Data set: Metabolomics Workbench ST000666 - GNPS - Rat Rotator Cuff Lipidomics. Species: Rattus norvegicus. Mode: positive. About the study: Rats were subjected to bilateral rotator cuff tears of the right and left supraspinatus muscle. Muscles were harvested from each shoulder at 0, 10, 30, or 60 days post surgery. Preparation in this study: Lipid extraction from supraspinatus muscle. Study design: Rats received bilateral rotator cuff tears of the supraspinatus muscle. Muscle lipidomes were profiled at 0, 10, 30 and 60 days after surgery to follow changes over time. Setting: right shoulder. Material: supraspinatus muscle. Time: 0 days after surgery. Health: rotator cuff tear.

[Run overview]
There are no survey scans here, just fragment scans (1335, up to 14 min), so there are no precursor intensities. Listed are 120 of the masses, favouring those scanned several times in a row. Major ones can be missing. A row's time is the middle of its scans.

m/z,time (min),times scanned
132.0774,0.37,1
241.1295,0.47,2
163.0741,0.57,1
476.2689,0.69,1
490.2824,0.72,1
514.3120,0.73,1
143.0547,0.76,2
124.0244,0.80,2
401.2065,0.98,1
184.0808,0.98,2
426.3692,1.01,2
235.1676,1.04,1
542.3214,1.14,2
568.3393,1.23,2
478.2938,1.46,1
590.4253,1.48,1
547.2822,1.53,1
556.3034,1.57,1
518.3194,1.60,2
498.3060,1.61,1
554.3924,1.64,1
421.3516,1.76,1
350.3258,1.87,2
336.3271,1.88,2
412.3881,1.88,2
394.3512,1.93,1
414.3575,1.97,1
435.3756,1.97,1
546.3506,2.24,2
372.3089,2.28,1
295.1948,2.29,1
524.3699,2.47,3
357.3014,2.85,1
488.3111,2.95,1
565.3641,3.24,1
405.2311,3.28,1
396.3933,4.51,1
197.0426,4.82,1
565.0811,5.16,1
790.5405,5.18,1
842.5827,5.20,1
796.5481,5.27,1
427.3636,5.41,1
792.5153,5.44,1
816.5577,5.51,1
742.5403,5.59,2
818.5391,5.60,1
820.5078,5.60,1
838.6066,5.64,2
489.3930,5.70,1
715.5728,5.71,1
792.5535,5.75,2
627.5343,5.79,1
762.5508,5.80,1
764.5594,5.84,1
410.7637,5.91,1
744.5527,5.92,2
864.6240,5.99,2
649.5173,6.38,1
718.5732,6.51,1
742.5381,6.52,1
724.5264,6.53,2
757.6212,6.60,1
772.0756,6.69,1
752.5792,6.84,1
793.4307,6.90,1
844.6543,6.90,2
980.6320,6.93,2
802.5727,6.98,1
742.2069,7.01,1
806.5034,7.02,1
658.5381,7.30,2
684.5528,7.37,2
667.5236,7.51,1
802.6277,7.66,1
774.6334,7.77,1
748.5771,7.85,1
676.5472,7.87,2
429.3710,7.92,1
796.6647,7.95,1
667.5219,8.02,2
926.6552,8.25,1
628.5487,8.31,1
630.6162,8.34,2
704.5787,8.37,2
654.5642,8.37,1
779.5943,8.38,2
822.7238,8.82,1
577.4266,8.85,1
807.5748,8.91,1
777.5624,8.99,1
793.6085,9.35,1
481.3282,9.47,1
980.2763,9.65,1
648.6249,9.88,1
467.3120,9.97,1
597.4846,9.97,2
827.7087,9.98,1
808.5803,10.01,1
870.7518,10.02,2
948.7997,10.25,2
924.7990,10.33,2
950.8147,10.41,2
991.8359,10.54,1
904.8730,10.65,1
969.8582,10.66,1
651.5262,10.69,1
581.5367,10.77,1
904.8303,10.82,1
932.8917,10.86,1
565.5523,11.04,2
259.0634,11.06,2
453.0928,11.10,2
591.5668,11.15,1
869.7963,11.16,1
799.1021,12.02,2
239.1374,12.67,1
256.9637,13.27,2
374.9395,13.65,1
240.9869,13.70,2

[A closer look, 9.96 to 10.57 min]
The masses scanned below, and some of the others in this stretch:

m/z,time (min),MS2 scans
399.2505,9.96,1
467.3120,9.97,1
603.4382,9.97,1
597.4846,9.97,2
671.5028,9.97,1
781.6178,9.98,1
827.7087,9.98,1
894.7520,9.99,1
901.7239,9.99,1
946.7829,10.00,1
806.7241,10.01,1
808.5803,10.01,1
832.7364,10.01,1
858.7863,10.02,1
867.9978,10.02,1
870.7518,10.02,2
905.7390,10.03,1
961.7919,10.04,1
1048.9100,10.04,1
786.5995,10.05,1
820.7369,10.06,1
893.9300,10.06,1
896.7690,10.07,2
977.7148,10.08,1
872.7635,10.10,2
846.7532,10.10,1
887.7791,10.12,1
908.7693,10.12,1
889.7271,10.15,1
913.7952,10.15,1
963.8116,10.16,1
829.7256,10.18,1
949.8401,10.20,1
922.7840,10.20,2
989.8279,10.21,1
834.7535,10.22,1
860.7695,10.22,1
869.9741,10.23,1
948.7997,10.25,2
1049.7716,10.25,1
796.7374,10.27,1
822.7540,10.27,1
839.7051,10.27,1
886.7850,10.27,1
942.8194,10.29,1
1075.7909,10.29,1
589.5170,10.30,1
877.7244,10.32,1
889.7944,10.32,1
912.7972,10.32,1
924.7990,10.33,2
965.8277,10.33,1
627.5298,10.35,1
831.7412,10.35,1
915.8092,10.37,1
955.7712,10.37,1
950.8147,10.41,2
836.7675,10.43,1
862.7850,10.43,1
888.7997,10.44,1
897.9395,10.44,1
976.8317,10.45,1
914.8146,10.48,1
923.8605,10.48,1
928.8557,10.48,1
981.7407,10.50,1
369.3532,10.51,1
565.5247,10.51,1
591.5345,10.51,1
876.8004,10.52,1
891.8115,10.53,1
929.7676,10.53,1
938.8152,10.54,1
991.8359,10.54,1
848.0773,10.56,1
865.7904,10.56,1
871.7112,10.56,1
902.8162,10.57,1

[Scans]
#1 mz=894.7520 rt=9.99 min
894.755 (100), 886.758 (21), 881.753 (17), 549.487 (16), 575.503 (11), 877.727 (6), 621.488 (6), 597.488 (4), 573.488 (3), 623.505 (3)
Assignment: Lipid: TG 54:7 (C57H96O6, [M+NH4]+).
Peak assignments: 894.755 C57H100NO6+ (precursor) | 877.727 C57H97O6+ (loss of NH3) | 623.505 C41H67O4+ | 621.488 C41H65O4+ | 597.488 C39H65O4+ | 575.503 C37H67O4+ | 573.488 C37H65O4+ | 549.487 C35H65O4+

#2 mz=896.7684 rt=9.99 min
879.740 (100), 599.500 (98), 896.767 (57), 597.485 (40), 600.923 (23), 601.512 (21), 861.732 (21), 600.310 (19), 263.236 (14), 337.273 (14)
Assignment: triacylglycerol; TG 54:6; C57H98O6; [M+NH4]+.
Peak assignments: 896.767 C57H102NO6+ (precursor) | 879.740 C57H99O6+ (loss of NH3) | 861.732 C57H97O5+ (loss of H2O + NH3) | 597.485 C39H65O4+ | 337.273 C21H37O3+ | 263.236 C18H31O+

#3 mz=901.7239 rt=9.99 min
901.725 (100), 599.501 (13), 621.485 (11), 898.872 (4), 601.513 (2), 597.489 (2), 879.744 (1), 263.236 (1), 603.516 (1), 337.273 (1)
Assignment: Appears at about the same time as scan 2, and the two masses fit one molecule, C57H98O6, as [M+NH4]+ there and [M+Na]+ here. That would make the ion C57H98NaO6+.
Peak assignments: 901.725 C57H98NaO6+ (precursor) | 603.516 C42H67O2+ | 263.236 C18H31O+

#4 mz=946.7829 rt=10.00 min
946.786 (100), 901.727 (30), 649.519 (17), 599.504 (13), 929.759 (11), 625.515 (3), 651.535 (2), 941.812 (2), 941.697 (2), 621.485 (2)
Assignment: triacylglycerol; TG 58:9; C61H100O6; [M+NH4]+.
Peak assignments: 946.786 C61H104NO6+ (precursor) | 929.759 C61H101O6+ (loss of NH3) | 901.727 C59H97O6+ (loss of C2H7N) | 651.535 C43H71O4+ | 649.519 C43H69O4+ | 621.485 C41H65O4+ | 599.504 C39H67O4+

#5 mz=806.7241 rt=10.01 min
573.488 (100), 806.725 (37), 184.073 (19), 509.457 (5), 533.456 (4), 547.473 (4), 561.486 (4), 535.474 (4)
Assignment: Best ion formula, uncertain: C50H96NO6+. A better scan would help confirm this.

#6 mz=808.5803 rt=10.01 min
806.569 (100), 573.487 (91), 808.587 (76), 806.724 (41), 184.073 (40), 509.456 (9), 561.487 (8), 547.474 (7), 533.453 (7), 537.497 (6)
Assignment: Best ion formula, uncertain: C44H84NNaO8P+. This ion alone may not settle the call.

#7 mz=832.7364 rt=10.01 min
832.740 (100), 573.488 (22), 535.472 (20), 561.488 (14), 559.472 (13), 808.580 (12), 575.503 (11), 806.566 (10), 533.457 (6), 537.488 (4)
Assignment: Level 3: TG 49:3 | C52H94O6 | [M+NH4]+.
Peak assignments: 832.740 C52H98NO6+ (precursor) | 575.503 C37H67O4+ | 573.488 C37H65O4+ | 561.488 C36H65O4+ | 559.472 C36H63O4+ | 537.488 C34H65O4+ | 535.472 C34H63O4+ | 533.457 C34H61O4+

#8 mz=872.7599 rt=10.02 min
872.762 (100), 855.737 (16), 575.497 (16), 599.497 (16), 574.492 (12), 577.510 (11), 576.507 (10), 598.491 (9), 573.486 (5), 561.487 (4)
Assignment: Ion formula C55H100NO6+; adduct and structure open. The selected precursor is its M+2 isotope peak.

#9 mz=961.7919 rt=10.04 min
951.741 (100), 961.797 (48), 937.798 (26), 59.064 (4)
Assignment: Best ion formula, uncertain: C61H105N2O6+. This ion alone may not settle the call. Much of the strong signal is not assigned to this ion.

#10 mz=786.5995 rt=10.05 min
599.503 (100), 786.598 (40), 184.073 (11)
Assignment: Best ion formula, uncertain: C44H85NO8P+. (p = 0.83). Likely class: Glycerophospholipids. A better scan would help confirm this.
Peak assignments: 786.598 C44H85NO8P+ (precursor) | 184.073 C5H15NO4P+

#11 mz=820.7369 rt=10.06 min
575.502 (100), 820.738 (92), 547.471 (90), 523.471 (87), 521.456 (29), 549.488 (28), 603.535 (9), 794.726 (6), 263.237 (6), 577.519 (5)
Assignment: [M+NH4]+ of TG 48:2, C51H94O6 (rule-based lipid annotation).
Peak assignments: 820.738 C51H98NO6+ (precursor) | 794.726 C49H96NO6+ (loss of C2H2) | 603.535 C39H71O4+ | 577.519 C37H69O4+ | 575.502 C37H67O4+ | 549.488 C35H65O4+ | 547.471 C35H63O4+ | 523.471 C33H63O4+ | 521.456 C33H61O4+ | 263.237 C18H31O+

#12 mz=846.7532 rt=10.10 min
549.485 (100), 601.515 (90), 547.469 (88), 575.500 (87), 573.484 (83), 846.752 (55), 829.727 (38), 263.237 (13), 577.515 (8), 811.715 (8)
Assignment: Lipid: TG 50:3 (C53H96O6, [M+NH4]+).
Peak assignments: 846.752 C53H100NO6+ (precursor) | 829.727 C53H97O6+ (loss of NH3) | 811.715 C53H95O5+ (loss of H2O + NH3) | 263.237 C18H31O+

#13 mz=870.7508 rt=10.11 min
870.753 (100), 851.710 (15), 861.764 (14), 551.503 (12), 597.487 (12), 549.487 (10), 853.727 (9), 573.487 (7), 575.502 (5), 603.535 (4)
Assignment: Lipid: TG 52:5 (C55H96O6, [M+NH4]+).
Peak assignments: 870.753 C55H100NO6+ (precursor) | 853.727 C55H97O6+ (loss of NH3) | 603.535 C39H71O4+ | 597.487 C39H65O4+ | 575.502 C37H67O4+ | 573.487 C37H65O4+ | 551.503 C35H67O4+ | 549.487 C35H65O4+

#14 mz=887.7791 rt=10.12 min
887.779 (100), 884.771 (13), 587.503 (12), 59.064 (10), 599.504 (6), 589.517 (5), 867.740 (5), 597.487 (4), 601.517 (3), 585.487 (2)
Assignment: Ion formula C55H103N2O6+; adduct and structure open. This ion alone may not settle the call. (p = 0.90).
Peak assignments: 887.779 C55H103N2O6+ (precursor) | 599.504 C39H67O4+ | 597.487 C34H65N2O6+

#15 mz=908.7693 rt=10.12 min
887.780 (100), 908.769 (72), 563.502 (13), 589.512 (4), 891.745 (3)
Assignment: Best ion formula, uncertain: C58H102NO6+. Much of the strong signal is not assigned to this ion.

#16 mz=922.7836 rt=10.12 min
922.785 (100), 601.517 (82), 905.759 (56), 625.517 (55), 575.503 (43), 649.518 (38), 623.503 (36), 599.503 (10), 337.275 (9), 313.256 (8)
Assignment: Level 3: TG 56:7 | C59H100O6 | [M+NH4]+.
Peak assignments: 922.785 C59H104NO6+ (precursor) | 905.759 C59H101O6+ (loss of NH3) | 649.518 C43H69O4+ | 625.517 C41H69O4+ | 623.503 C41H67O4+ | 601.517 C39H69O4+ | 599.503 C39H67O4+ | 575.503 C37H67O4+ | 337.275 C21H37O3+

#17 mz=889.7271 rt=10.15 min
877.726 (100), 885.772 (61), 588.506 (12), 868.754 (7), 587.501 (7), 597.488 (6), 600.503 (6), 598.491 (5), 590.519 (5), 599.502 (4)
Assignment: Best ion formula, uncertain: C58H97O6+.
Peak assignments: 599.502 C39H67O4+ | 597.488 C39H65O4+ | 587.501 C38H67O4+

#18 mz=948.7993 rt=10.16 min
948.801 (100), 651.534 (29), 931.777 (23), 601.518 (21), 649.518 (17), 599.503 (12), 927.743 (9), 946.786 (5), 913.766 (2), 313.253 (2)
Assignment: Level 3: TG 58:8 | C61H102O6 | [M+NH4]+.
Peak assignments: 948.801 C61H106NO6+ (precursor) | 931.777 C61H103O6+ (loss of NH3) | 913.766 C61H101O5+ (loss of H2O + NH3) | 651.534 C43H71O4+ | 649.518 C43H69O4+ | 601.518 C39H69O4+ | 599.503 C39H67O4+ | 313.253 C22H33O+

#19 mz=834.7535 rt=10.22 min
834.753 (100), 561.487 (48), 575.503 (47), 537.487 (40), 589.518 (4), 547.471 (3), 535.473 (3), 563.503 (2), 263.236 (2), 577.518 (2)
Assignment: Level 3: TG 49:2 | C52H96O6 | [M+NH4]+. Only the total of carbons and double bonds is known.
Peak assignments: 834.753 C52H100NO6+ (precursor) | 589.518 C38H69O4+ | 575.503 C37H67O4+ | 563.503 C36H67O4+ | 561.487 C36H65O4+ | 547.471 C35H63O4+ | 537.487 C34H65O4+ | 535.473 C34H63O4+ | 263.236 C18H31O+

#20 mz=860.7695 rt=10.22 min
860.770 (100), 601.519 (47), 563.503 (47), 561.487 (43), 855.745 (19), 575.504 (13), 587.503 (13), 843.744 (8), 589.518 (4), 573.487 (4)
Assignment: Lipid: TG 51:3 (C54H98O6, [M+NH4]+).
Peak assignments: 860.770 C54H102NO6+ (precursor) | 843.744 C54H99O6+ (loss of NH3) | 601.519 C39H69O4+ | 589.518 C38H69O4+ | 587.503 C38H67O4+ | 575.504 C37H67O4+ | 573.487 C37H65O4+ | 563.503 C36H67O4+ | 561.487 C36H65O4+

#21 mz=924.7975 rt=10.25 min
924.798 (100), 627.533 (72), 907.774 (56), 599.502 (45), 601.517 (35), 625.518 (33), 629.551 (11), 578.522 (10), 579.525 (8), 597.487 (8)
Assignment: Lipid: TG 56:6 (C59H102O6, [M+NH4]+).
Peak assignments: 924.798 C59H106NO6+ (precursor) | 907.774 C59H103O6+ (loss of NH3) | 629.551 C41H73O4+ | 627.533 C41H71O4+ | 625.518 C41H69O4+ | 601.517 C39H69O4+ | 599.502 C39H67O4+ | 597.487 C39H65O4+

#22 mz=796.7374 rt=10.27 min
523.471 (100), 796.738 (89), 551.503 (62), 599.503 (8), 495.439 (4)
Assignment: triacylglycerol; TG 46:0; C49H94O6; [M+NH4]+.
Peak assignments: 796.738 C49H98NO6+ (precursor) | 551.503 C35H67O4+ | 523.471 C33H63O4+

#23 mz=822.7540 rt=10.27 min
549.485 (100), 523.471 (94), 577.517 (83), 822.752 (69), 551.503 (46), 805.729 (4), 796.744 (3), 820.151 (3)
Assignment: Lipid: TG 48:1 (C51H96O6, [M+NH4]+).
Peak assignments: 822.752 C51H100NO6+ (precursor) | 577.517 C37H69O4+ | 551.503 C35H67O4+ | 549.485 C35H65O4+ | 523.471 C33H63O4+

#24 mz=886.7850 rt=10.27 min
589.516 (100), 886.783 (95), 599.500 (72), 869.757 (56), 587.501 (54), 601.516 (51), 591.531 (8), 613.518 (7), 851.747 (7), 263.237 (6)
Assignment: Level 3: TG 53:4 | C56H100O6 | [M+NH4]+.
Peak assignments: 886.783 C56H104NO6+ (precursor) | 869.757 C56H101O6+ (loss of NH3) | 851.747 C56H99O5+ (loss of H2O + NH3) | 613.518 C40H69O4+ | 601.516 C39H69O4+ | 599.500 C39H67O4+ | 587.501 C38H67O4+ | 263.237 C18H31O+

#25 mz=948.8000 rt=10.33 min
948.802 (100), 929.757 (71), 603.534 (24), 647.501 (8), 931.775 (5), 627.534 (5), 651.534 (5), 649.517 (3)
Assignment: Ion formula C61H106NO6+; adduct and structure open.

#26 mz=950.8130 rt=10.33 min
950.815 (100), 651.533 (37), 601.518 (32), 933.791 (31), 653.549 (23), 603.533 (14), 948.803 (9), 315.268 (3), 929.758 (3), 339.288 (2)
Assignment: Ion formula C61H108NO6+; adduct and structure open. (p = 0.99). Likely class: Glycerolipids.
Peak assignments: 950.815 C61H108NO6+ (precursor) | 933.791 C61H105O6+ (loss of NH3) | 653.549 C43H73O4+ | 651.533 C43H71O4+ | 603.533 C39H71O4+ | 601.518 C39H69O4+ | 339.288 C21H39O3+ | 315.268 C22H35O+

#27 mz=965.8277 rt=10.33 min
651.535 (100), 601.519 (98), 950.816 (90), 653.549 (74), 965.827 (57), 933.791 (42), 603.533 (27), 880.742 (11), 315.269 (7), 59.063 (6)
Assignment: Ion formula C61H109N2O6+; adduct and structure open. This ion alone may not settle the call. (p = 0.95).
Peak assignments: 965.827 C61H109N2O6+ (precursor) | 880.742 C56H98NO6+ (loss of C5H11N) | 315.269 C22H35O+

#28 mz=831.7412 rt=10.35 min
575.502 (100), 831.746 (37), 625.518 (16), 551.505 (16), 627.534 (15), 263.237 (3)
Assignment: Likely formula C53H98O6 ([M+H]+, ion C53H99O6+). (p = 0.92). Likely class: Glycerolipids.
Peak assignments: 831.746 C53H99O6+ (precursor) | 575.502 C37H67O4+ | 551.505 C35H67O4+

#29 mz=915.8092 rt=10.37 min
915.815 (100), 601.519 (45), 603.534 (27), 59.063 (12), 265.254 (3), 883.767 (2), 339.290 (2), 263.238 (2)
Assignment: Ion formula C57H107N2O6+; adduct and structure open. This ion alone may not settle the call. (p = 0.93).
Peak assignments: 915.815 C57H107N2O6+ (precursor) | 339.290 C21H39O3+ | 265.254 C18H33O+

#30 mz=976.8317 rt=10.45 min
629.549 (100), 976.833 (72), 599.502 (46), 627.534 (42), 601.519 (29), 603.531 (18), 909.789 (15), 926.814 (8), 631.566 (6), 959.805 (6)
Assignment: Best ion formula, uncertain: C63H110NO6+.
Peak assignments: 976.833 C63H110NO6+ (precursor) | 959.805 C63H107O6+ (loss of NH3) | 926.814 C59H108NO6+ (loss of C4H2) | 909.789 C59H105O6+ (loss of C4H5N) | 631.566 C41H75O4+ | 629.549 C41H73O4+ | 627.534 C41H71O4+ | 601.519 C39H69O4+ | 599.502 C39H67O4+

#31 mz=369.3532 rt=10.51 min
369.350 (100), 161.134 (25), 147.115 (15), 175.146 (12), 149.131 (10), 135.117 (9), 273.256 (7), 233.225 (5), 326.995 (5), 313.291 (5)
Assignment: Best ion formula, uncertain: C27H45+. A better scan would help confirm this.

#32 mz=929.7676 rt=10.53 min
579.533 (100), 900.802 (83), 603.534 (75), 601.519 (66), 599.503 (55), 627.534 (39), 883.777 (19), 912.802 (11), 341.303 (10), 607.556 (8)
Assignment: A weak lead: PE 48:2, C53H102NO8P, [M+NH4]+. (p = 0.59).
Peak assignments: 579.533 C37H71O4+ | 341.303 C21H41O3+

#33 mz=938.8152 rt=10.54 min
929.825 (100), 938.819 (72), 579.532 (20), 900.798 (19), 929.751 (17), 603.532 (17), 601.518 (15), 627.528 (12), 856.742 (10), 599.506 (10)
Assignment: Level 3: TG 57:6 | C60H104O6 | [M+NH4]+.
Peak assignments: 938.819 C60H108NO6+ (precursor) | 900.798 C57H106NO6+ (loss of C3H2) | 856.742 C54H98NO6+ (loss of C6H10) | 603.532 C39H71O4+ | 601.518 C39H69O4+ | 599.506 C39H67O4+ | 579.532 C37H71O4+

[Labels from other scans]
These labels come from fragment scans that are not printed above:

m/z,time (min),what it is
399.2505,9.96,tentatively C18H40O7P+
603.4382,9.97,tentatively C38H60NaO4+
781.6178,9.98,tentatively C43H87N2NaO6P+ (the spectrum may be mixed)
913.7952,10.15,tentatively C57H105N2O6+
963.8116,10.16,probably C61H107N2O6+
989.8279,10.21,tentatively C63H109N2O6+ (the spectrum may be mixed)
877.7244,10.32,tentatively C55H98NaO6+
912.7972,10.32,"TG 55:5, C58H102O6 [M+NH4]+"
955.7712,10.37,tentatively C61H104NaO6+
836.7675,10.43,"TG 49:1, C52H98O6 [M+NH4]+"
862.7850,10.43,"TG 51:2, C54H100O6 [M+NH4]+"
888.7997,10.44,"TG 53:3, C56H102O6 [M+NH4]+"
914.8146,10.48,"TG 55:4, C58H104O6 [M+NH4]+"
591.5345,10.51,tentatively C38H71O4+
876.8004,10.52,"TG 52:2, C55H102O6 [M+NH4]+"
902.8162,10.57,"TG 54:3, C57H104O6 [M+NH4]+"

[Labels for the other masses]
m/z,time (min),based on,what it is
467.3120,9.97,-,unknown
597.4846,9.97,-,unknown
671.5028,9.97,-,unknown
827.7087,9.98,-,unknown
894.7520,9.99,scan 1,"TG 54:7, C57H96O6 [M+NH4]+"
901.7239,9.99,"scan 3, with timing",probably [M+Na]+ of the molecule that gives 896.7690 (TG 54:6)
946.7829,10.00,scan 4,"TG 58:9, C61H100O6 [M+NH4]+"
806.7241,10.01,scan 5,tentatively C50H96NO6+
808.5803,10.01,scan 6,tentatively C44H84NNaO8P+
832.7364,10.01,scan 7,"TG 49:3, C52H94O6 [M+NH4]+"
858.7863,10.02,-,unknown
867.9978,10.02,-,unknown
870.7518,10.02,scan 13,"TG 52:5, C55H96O6 [M+NH4]+"
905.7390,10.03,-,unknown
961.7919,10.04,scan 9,tentatively C61H105N2O6+ (the spectrum may be mixed)
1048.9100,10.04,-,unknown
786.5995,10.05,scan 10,tentatively C44H85NO8P+
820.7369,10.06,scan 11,"TG 48:2, C51H94O6 [M+NH4]+"
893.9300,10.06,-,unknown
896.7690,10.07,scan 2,"TG 54:6, C57H98O6 [M+NH4]+"
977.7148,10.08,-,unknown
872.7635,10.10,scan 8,perhaps an isotope peak of C55H100NO6+
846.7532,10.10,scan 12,"TG 50:3, C53H96O6 [M+NH4]+"
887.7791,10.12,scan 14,probably C55H103N2O6+
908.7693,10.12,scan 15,tentatively C58H102NO6+ (the spectrum may be mixed)
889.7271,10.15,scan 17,tentatively C58H97O6+
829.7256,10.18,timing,probably [M+H]+ of the molecule that gives 846.7532 (TG 50:3)
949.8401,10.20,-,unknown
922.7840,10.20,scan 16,"TG 56:7, C59H100O6 [M+NH4]+"
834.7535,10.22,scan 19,"TG 49:2, C52H96O6 [M+NH4]+"
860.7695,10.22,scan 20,"TG 51:3, C54H98O6 [M+NH4]+"
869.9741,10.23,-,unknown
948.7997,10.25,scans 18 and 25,"TG 58:8, C61H102O6 [M+NH4]+"
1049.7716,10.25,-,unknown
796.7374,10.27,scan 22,"TG 46:0, C49H94O6 [M+NH4]+"
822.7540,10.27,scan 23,"TG 48:1, C51H96O6 [M+NH4]+"
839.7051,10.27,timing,probably [M+Na]+ of the molecule that gives 834.7535 (TG 49:2)
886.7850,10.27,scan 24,"TG 53:4, C56H100O6 [M+NH4]+"
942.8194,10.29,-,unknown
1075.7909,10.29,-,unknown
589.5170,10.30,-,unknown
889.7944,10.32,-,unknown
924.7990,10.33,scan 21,"TG 56:6, C59H102O6 [M+NH4]+"
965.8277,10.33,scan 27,probably C61H109N2O6+
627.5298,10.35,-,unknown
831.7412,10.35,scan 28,probably C53H98O6 [M+H]+
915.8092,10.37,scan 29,probably C57H107N2O6+
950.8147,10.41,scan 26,C61H108NO6+
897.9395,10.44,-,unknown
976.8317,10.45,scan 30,tentatively C63H110NO6+
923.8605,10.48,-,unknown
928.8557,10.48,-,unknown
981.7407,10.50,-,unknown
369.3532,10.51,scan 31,tentatively C27H45+
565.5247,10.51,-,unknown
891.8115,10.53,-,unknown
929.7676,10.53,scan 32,"tentatively PE 48:2, C53H102NO8P [M+NH4]+"
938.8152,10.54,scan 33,"TG 57:6, C60H104O6 [M+NH4]+"
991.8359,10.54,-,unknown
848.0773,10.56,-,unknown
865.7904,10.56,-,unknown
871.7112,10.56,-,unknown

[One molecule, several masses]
- At 10.07 min, 2 masses probably come from one molecule, TG 54:6 (C57H98O6): 896.7690 [M+NH4]+ and 901.7239 [M+Na]+.
- At 10.10 min, 2 masses probably come from one molecule, TG 50:3 (C53H96O6): 846.7532 [M+NH4]+ and 829.7256 [M+H]+.
- At 10.22 min, 2 masses probably come from one molecule, TG 49:2 (C52H96O6): 834.7535 [M+NH4]+ and 839.7051 [M+Na]+.